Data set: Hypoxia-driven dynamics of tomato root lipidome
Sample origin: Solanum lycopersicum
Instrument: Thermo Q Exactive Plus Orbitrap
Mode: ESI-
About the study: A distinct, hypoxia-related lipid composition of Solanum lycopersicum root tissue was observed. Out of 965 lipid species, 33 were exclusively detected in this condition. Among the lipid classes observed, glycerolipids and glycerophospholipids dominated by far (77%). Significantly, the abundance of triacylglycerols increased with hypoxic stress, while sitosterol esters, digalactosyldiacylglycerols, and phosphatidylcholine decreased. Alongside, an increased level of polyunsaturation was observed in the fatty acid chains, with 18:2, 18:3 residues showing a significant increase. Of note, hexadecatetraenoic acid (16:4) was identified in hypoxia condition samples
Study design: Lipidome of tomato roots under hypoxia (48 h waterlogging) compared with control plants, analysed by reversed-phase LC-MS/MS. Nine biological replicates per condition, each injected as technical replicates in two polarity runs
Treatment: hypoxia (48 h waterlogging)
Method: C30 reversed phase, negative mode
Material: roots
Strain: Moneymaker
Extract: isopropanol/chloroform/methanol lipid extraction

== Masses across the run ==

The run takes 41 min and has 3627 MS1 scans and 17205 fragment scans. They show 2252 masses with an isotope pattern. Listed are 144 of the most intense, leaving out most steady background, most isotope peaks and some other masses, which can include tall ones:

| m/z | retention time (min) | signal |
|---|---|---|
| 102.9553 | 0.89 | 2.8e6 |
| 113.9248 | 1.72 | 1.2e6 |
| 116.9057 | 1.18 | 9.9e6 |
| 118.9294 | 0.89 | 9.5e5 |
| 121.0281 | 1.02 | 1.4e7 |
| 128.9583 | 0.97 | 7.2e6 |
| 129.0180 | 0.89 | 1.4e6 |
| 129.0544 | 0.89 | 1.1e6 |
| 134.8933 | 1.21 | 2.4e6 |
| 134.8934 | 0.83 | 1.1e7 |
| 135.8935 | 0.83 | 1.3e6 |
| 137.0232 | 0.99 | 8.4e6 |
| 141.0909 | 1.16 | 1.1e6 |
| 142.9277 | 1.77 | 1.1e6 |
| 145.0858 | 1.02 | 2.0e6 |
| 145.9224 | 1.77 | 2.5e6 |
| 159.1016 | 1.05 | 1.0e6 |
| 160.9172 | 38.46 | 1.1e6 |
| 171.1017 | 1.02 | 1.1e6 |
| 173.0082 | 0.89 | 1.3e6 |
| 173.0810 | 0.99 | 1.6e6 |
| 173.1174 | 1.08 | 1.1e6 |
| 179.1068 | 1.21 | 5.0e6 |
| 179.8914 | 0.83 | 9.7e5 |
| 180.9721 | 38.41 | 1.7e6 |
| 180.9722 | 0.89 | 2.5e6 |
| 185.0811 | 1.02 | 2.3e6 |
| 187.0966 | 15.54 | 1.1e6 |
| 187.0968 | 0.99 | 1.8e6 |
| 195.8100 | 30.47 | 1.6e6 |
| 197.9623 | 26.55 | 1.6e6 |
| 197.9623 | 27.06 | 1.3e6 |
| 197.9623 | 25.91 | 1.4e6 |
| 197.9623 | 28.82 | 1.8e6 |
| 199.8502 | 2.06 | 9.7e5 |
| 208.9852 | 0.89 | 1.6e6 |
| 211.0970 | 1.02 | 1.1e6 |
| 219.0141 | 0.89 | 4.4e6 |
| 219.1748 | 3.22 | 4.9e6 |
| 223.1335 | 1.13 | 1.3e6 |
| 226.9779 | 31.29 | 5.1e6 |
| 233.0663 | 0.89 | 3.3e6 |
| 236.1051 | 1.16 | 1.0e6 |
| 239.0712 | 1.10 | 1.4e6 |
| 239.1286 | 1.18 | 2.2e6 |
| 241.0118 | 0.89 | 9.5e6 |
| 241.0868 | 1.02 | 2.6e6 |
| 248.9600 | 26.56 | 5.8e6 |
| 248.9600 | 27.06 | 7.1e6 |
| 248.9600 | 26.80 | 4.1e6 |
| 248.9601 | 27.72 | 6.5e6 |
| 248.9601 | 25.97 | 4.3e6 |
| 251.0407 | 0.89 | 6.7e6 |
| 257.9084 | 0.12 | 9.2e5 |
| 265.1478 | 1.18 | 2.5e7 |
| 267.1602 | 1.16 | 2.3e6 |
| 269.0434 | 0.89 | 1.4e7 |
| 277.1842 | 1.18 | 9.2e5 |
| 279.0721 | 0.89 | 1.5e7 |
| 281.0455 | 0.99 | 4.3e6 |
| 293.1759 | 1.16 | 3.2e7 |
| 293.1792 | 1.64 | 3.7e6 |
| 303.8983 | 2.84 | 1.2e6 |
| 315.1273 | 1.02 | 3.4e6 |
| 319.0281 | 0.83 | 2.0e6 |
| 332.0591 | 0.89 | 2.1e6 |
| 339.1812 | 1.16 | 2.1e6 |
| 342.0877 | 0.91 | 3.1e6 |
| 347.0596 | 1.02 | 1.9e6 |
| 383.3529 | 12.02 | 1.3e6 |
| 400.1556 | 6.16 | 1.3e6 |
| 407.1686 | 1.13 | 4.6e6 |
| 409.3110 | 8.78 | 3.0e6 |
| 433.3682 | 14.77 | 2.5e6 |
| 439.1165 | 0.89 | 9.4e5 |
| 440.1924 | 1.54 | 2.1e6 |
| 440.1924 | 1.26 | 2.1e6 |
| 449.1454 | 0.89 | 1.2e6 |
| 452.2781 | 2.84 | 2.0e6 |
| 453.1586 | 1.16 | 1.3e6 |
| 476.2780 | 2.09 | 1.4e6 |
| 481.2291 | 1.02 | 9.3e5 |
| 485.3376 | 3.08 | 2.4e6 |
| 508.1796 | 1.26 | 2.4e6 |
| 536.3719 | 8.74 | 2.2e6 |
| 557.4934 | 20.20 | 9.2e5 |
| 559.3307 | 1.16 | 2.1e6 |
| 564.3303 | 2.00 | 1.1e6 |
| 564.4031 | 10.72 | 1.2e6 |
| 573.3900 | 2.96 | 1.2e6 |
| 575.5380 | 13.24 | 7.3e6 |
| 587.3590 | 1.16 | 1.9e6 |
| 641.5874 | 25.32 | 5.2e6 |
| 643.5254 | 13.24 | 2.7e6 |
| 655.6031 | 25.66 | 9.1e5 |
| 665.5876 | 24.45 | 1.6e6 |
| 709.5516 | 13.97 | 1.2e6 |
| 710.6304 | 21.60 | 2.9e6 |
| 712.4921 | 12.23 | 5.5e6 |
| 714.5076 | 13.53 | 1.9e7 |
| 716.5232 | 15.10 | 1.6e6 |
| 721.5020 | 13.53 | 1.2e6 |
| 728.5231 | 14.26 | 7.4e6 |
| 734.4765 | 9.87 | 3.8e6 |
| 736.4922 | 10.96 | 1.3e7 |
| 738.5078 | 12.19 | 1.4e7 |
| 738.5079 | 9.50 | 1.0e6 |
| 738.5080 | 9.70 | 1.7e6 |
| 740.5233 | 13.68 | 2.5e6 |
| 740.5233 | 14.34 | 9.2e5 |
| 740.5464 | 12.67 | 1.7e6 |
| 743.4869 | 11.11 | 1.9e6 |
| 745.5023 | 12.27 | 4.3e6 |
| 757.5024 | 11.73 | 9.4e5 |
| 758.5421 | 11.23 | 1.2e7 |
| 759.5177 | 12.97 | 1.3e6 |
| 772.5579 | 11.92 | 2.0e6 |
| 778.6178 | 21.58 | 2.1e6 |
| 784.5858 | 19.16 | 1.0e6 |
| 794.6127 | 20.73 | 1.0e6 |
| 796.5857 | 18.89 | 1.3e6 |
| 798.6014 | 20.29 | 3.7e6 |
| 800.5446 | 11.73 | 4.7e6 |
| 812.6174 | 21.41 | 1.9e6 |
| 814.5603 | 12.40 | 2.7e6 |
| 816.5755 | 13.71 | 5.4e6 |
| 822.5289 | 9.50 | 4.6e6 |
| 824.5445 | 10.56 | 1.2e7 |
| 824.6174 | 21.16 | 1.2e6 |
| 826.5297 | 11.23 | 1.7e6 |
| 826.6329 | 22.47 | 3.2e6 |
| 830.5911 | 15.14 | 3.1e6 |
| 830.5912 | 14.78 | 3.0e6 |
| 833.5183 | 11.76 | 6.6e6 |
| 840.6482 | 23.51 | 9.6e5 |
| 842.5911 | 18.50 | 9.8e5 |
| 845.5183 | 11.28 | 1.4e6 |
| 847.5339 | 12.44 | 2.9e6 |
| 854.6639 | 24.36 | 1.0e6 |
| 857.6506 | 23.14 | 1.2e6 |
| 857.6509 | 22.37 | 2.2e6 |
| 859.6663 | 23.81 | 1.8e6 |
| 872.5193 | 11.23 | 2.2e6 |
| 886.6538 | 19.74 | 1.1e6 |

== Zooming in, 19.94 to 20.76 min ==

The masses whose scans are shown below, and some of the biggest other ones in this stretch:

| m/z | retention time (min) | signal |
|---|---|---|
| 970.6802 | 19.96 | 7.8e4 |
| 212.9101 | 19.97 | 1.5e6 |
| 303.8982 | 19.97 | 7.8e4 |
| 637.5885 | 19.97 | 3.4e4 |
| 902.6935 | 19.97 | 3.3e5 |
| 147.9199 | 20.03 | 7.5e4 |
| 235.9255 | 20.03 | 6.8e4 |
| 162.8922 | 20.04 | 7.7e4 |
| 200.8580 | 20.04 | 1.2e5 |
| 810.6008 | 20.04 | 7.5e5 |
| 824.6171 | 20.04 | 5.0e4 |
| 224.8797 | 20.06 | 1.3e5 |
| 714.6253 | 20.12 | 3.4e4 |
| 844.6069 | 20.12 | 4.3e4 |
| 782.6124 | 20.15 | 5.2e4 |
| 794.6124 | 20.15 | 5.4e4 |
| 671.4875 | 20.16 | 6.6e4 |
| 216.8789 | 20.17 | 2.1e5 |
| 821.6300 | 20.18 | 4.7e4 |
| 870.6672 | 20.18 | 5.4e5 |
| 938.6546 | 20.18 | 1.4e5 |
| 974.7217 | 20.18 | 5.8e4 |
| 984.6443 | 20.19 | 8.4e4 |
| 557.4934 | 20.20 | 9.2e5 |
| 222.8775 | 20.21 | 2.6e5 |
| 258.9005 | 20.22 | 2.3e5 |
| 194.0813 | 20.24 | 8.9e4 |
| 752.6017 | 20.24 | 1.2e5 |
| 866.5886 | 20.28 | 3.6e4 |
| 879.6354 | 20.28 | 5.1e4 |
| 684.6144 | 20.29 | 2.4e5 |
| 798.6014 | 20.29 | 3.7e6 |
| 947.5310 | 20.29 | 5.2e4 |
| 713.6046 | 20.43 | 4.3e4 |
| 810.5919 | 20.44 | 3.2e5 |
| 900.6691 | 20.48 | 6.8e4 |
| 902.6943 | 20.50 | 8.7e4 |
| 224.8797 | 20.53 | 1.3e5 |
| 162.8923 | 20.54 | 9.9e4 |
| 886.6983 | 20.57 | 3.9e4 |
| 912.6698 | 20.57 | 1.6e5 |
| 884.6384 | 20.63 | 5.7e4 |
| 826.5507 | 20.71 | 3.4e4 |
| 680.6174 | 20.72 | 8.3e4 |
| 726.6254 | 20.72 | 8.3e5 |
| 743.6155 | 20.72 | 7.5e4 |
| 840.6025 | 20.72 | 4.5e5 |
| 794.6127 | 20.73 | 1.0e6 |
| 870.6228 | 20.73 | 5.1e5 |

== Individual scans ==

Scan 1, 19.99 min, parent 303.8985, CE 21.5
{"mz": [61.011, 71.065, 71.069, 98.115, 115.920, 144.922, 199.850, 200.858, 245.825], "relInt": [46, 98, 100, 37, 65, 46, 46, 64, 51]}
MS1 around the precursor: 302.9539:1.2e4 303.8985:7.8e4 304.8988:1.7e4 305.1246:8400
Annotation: Reads as inorganic or metal-containing ion. Confidence 0.80.

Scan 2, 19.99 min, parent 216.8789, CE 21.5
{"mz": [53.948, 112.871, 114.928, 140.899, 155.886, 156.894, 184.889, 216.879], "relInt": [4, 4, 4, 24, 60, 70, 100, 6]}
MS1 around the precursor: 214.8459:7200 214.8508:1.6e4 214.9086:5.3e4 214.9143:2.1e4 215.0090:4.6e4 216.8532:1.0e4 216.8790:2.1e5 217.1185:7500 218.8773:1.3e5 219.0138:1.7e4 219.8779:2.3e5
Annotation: Reads as inorganic or metal-containing ion. Confidence 0.80.

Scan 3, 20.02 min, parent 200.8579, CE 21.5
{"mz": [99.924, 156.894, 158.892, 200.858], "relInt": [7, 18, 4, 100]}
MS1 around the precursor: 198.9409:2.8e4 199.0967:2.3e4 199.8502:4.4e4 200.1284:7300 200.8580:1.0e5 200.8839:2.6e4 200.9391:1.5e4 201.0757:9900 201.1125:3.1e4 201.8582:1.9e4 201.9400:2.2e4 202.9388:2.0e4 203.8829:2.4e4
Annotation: Reads as inorganic or metal-containing ion. Confidence 0.80.

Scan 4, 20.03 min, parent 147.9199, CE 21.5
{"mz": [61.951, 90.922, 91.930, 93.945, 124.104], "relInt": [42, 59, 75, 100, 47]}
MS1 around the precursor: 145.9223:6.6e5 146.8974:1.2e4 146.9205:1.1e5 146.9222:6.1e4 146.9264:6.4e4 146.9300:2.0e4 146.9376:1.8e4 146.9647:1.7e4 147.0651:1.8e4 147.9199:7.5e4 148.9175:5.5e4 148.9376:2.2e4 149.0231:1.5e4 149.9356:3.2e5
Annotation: Reads as inorganic or metal-containing ion. Confidence 0.65.

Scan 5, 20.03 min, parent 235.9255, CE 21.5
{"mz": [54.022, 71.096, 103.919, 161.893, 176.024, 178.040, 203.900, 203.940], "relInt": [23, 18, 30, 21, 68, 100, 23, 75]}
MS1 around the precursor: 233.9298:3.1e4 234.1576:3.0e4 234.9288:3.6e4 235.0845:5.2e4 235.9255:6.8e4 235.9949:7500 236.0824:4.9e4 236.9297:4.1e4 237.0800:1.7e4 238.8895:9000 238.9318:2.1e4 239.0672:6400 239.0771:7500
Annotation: Reads as inorganic or metal-containing ion. Confidence 0.80.

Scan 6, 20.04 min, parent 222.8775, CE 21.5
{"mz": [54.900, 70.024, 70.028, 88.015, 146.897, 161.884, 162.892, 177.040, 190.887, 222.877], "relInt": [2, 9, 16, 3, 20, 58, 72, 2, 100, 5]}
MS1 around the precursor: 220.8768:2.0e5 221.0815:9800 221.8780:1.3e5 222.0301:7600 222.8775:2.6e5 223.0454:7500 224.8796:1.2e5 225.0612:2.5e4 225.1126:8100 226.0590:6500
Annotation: Reads as inorganic or metal-containing ion. Confidence 0.80.

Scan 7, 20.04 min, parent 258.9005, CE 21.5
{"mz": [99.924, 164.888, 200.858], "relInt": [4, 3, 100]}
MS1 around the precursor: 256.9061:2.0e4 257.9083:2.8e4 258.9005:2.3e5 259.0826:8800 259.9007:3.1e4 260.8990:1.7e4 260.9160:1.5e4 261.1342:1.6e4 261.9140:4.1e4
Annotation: Reads as inorganic or metal-containing ion. A better scan would help confirm this. Confidence 0.78.

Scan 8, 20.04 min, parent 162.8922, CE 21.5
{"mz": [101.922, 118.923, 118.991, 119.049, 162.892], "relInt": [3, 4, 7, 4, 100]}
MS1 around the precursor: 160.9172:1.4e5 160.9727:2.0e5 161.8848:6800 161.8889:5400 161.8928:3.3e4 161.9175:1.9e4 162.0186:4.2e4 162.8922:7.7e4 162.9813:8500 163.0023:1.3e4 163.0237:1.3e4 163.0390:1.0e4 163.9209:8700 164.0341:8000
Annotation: Reads as inorganic or metal-containing ion. A better scan would help confirm this. Confidence 0.78.

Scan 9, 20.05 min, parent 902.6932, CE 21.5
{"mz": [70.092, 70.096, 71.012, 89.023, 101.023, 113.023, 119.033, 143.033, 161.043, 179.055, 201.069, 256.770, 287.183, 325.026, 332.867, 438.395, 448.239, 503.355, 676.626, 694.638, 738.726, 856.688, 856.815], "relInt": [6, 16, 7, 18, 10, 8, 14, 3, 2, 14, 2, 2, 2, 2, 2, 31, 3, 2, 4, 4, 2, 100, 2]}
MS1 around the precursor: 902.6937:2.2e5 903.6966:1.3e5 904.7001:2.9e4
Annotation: Ion formula C50H96NO12-; adduct and structure open. Confidence 0.99.
Peak assignments:
856.688 C49H94NO10- (CH2O2 lost)
438.395 C27H52NO3-
179.055 C6H11O6-

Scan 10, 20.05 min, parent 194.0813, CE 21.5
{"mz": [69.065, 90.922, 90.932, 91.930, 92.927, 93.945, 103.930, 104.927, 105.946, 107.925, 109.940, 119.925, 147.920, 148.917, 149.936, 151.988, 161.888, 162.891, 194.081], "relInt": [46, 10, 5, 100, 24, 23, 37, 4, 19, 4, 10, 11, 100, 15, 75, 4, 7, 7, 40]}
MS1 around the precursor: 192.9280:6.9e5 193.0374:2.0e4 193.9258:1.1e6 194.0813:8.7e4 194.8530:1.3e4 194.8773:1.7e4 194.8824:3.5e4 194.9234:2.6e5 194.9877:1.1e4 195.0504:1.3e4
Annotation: Reads as inorganic or metal-containing ion. Confidence 0.80. The spectrum may be mixed.

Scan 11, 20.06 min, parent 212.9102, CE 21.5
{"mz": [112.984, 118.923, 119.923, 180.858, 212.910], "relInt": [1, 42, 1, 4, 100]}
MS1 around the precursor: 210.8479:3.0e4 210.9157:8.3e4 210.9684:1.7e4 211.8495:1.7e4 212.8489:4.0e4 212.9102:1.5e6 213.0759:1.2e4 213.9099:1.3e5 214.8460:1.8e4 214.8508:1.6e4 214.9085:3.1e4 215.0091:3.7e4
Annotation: Reads as inorganic or metal-containing ion. Confidence 0.80.

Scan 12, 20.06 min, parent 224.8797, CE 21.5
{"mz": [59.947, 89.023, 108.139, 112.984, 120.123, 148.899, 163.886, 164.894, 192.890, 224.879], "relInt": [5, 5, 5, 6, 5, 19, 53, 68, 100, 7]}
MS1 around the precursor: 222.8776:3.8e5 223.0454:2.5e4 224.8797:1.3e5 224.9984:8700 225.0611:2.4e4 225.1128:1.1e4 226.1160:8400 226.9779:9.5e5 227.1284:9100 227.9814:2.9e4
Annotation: Reads as inorganic or metal-containing ion. Confidence 0.80.

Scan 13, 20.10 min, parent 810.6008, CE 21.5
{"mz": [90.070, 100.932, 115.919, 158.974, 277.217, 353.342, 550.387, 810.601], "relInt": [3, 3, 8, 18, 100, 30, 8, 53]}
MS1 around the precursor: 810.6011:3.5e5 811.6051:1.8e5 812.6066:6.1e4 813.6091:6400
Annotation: phosphatidylethanolamine; PE 18:3_23:0; C46H86NO8P; [M-H]-.
Peak assignments:
810.601 C46H85NO8P- (precursor)
550.387 C28H57NO7P-
353.342 C23H45O2-
277.217 C18H29O2-

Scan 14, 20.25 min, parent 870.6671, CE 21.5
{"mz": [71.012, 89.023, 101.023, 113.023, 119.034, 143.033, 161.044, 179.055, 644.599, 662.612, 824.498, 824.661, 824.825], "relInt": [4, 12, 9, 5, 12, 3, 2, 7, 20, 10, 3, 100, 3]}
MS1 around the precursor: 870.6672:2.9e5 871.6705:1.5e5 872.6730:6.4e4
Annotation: Ion formula C49H92NO11-; adduct and structure open. Confidence 1.00.
Peak assignments:
824.661 C48H90NO9- (CH2O2 lost)
644.599 C42H78NO3-
179.055 C6H11O6-

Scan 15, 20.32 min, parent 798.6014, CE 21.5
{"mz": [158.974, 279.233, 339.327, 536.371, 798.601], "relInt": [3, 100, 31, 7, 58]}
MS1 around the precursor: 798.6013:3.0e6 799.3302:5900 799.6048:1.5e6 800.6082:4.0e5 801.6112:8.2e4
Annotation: phosphatidylethanolamine; PE 18:2_22:0; C45H86NO8P; [M-H]-. Chain lengths come from the fragments; sn-positions and double-bond positions are open.
Peak assignments:
798.601 C45H85NO8P- (precursor)
536.371 C27H55NO7P-
339.327 C22H43O2-
279.233 C18H31O2-

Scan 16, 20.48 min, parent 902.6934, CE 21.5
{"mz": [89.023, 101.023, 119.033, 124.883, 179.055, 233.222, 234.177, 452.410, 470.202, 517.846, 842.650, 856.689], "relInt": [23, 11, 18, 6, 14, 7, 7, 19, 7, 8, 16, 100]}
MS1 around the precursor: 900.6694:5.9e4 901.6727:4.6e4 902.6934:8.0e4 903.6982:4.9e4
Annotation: Ion formula C50H96NO12-; adduct and structure open. Confidence 0.99.
Peak assignments:
856.689 C49H94NO10- (CH2O2 lost)
452.410 C28H54NO3-

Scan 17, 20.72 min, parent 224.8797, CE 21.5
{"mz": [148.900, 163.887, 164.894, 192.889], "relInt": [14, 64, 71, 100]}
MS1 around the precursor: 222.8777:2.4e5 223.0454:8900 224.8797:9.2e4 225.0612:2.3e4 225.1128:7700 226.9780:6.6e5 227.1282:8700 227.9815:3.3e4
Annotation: Reads as inorganic or metal-containing ion. Confidence 0.80.

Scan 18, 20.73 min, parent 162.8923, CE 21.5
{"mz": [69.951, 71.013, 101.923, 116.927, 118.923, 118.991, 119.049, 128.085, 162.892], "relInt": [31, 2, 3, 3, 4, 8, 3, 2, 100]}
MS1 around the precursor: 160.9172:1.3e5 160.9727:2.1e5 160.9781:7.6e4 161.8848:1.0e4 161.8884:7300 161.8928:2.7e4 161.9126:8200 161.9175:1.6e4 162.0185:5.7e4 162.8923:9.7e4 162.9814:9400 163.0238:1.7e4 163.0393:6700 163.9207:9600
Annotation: Reads as inorganic or metal-containing ion. Confidence 0.80.

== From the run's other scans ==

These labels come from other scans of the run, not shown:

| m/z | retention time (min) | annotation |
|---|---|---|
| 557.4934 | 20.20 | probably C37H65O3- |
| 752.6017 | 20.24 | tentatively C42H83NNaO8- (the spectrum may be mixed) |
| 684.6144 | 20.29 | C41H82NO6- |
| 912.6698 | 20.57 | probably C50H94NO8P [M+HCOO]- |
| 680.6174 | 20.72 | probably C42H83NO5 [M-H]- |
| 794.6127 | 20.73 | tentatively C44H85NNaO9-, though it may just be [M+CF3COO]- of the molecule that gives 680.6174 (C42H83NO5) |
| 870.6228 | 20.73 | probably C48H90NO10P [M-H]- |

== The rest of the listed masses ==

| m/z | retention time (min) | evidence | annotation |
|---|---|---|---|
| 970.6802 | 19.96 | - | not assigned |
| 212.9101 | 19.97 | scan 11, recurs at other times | probably an inorganic or metal-containing ion (perhaps background, or a peak's tail) |
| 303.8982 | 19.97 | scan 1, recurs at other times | probably an inorganic or metal-containing ion (perhaps background, or a peak's tail) |
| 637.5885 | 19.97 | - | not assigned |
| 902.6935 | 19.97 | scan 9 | C50H96NO12- |
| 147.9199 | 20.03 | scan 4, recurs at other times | probably an inorganic or metal-containing ion (perhaps background, or a peak's tail) |
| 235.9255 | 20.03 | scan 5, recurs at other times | probably an inorganic or metal-containing ion (perhaps background, or a peak's tail) |
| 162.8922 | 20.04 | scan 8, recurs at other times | probably an inorganic or metal-containing ion (perhaps background, or a peak's tail) |
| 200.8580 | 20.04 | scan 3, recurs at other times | probably an inorganic or metal-containing ion (perhaps background, or a peak's tail) |
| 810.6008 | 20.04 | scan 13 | PE 18:3_23:0, C46H86NO8P [M-H]- |
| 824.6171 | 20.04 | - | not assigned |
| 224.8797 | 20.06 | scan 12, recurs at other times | probably an inorganic or metal-containing ion (perhaps background, or a peak's tail) |
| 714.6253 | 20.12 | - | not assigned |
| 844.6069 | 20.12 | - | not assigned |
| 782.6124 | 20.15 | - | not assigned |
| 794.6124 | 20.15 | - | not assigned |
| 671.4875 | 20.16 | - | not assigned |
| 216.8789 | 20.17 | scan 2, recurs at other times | probably an inorganic or metal-containing ion (perhaps background, or a peak's tail) |
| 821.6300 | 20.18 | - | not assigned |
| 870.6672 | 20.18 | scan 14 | C49H92NO11- |
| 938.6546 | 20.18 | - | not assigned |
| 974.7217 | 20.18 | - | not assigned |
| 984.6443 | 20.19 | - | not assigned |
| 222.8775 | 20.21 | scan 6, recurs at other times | probably an inorganic or metal-containing ion (perhaps background, or a peak's tail) |
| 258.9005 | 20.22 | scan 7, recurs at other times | probably an inorganic or metal-containing ion (perhaps background, or a peak's tail) |
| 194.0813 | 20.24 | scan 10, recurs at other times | probably an inorganic or metal-containing ion (perhaps background, or a peak's tail) |
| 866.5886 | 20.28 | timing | probably [M-H+HCOONa]- of the molecule that gives 798.6014 (PE 18:2_22:0) |
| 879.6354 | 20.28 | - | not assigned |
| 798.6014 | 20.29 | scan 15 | PE 18:2_22:0, C45H86NO8P [M-H]- |
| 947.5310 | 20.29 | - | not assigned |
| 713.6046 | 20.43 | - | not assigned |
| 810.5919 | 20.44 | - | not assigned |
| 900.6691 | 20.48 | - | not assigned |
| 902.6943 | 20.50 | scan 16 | C50H96NO12- |
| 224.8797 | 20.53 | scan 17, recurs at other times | probably an inorganic or metal-containing ion (perhaps background, or a peak's tail) |
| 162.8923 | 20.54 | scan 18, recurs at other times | probably an inorganic or metal-containing ion (perhaps background, or a peak's tail) |
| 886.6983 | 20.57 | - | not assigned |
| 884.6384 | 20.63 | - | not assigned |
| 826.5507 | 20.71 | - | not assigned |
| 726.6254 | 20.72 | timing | probably [M+HCOO]- of the molecule that gives 680.6174 (C42H83NO5) |
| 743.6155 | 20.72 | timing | probably [M+NO3]- of the molecule that gives 680.6174 (C42H83NO5) |
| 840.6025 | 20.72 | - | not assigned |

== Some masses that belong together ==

- At 20.29 min, 2 masses probably come from one molecule, PE 18:2_22:0 (C45H86NO8P): 798.6014 [M-H]- and 866.5886 [M-H+HCOONa]-.
- At 20.72 min, 3 masses probably come from one molecule, C42H83NO5: 680.6174 [M-H]-, 726.6254 [M+HCOO]- and 743.6155 [M+NO3]-.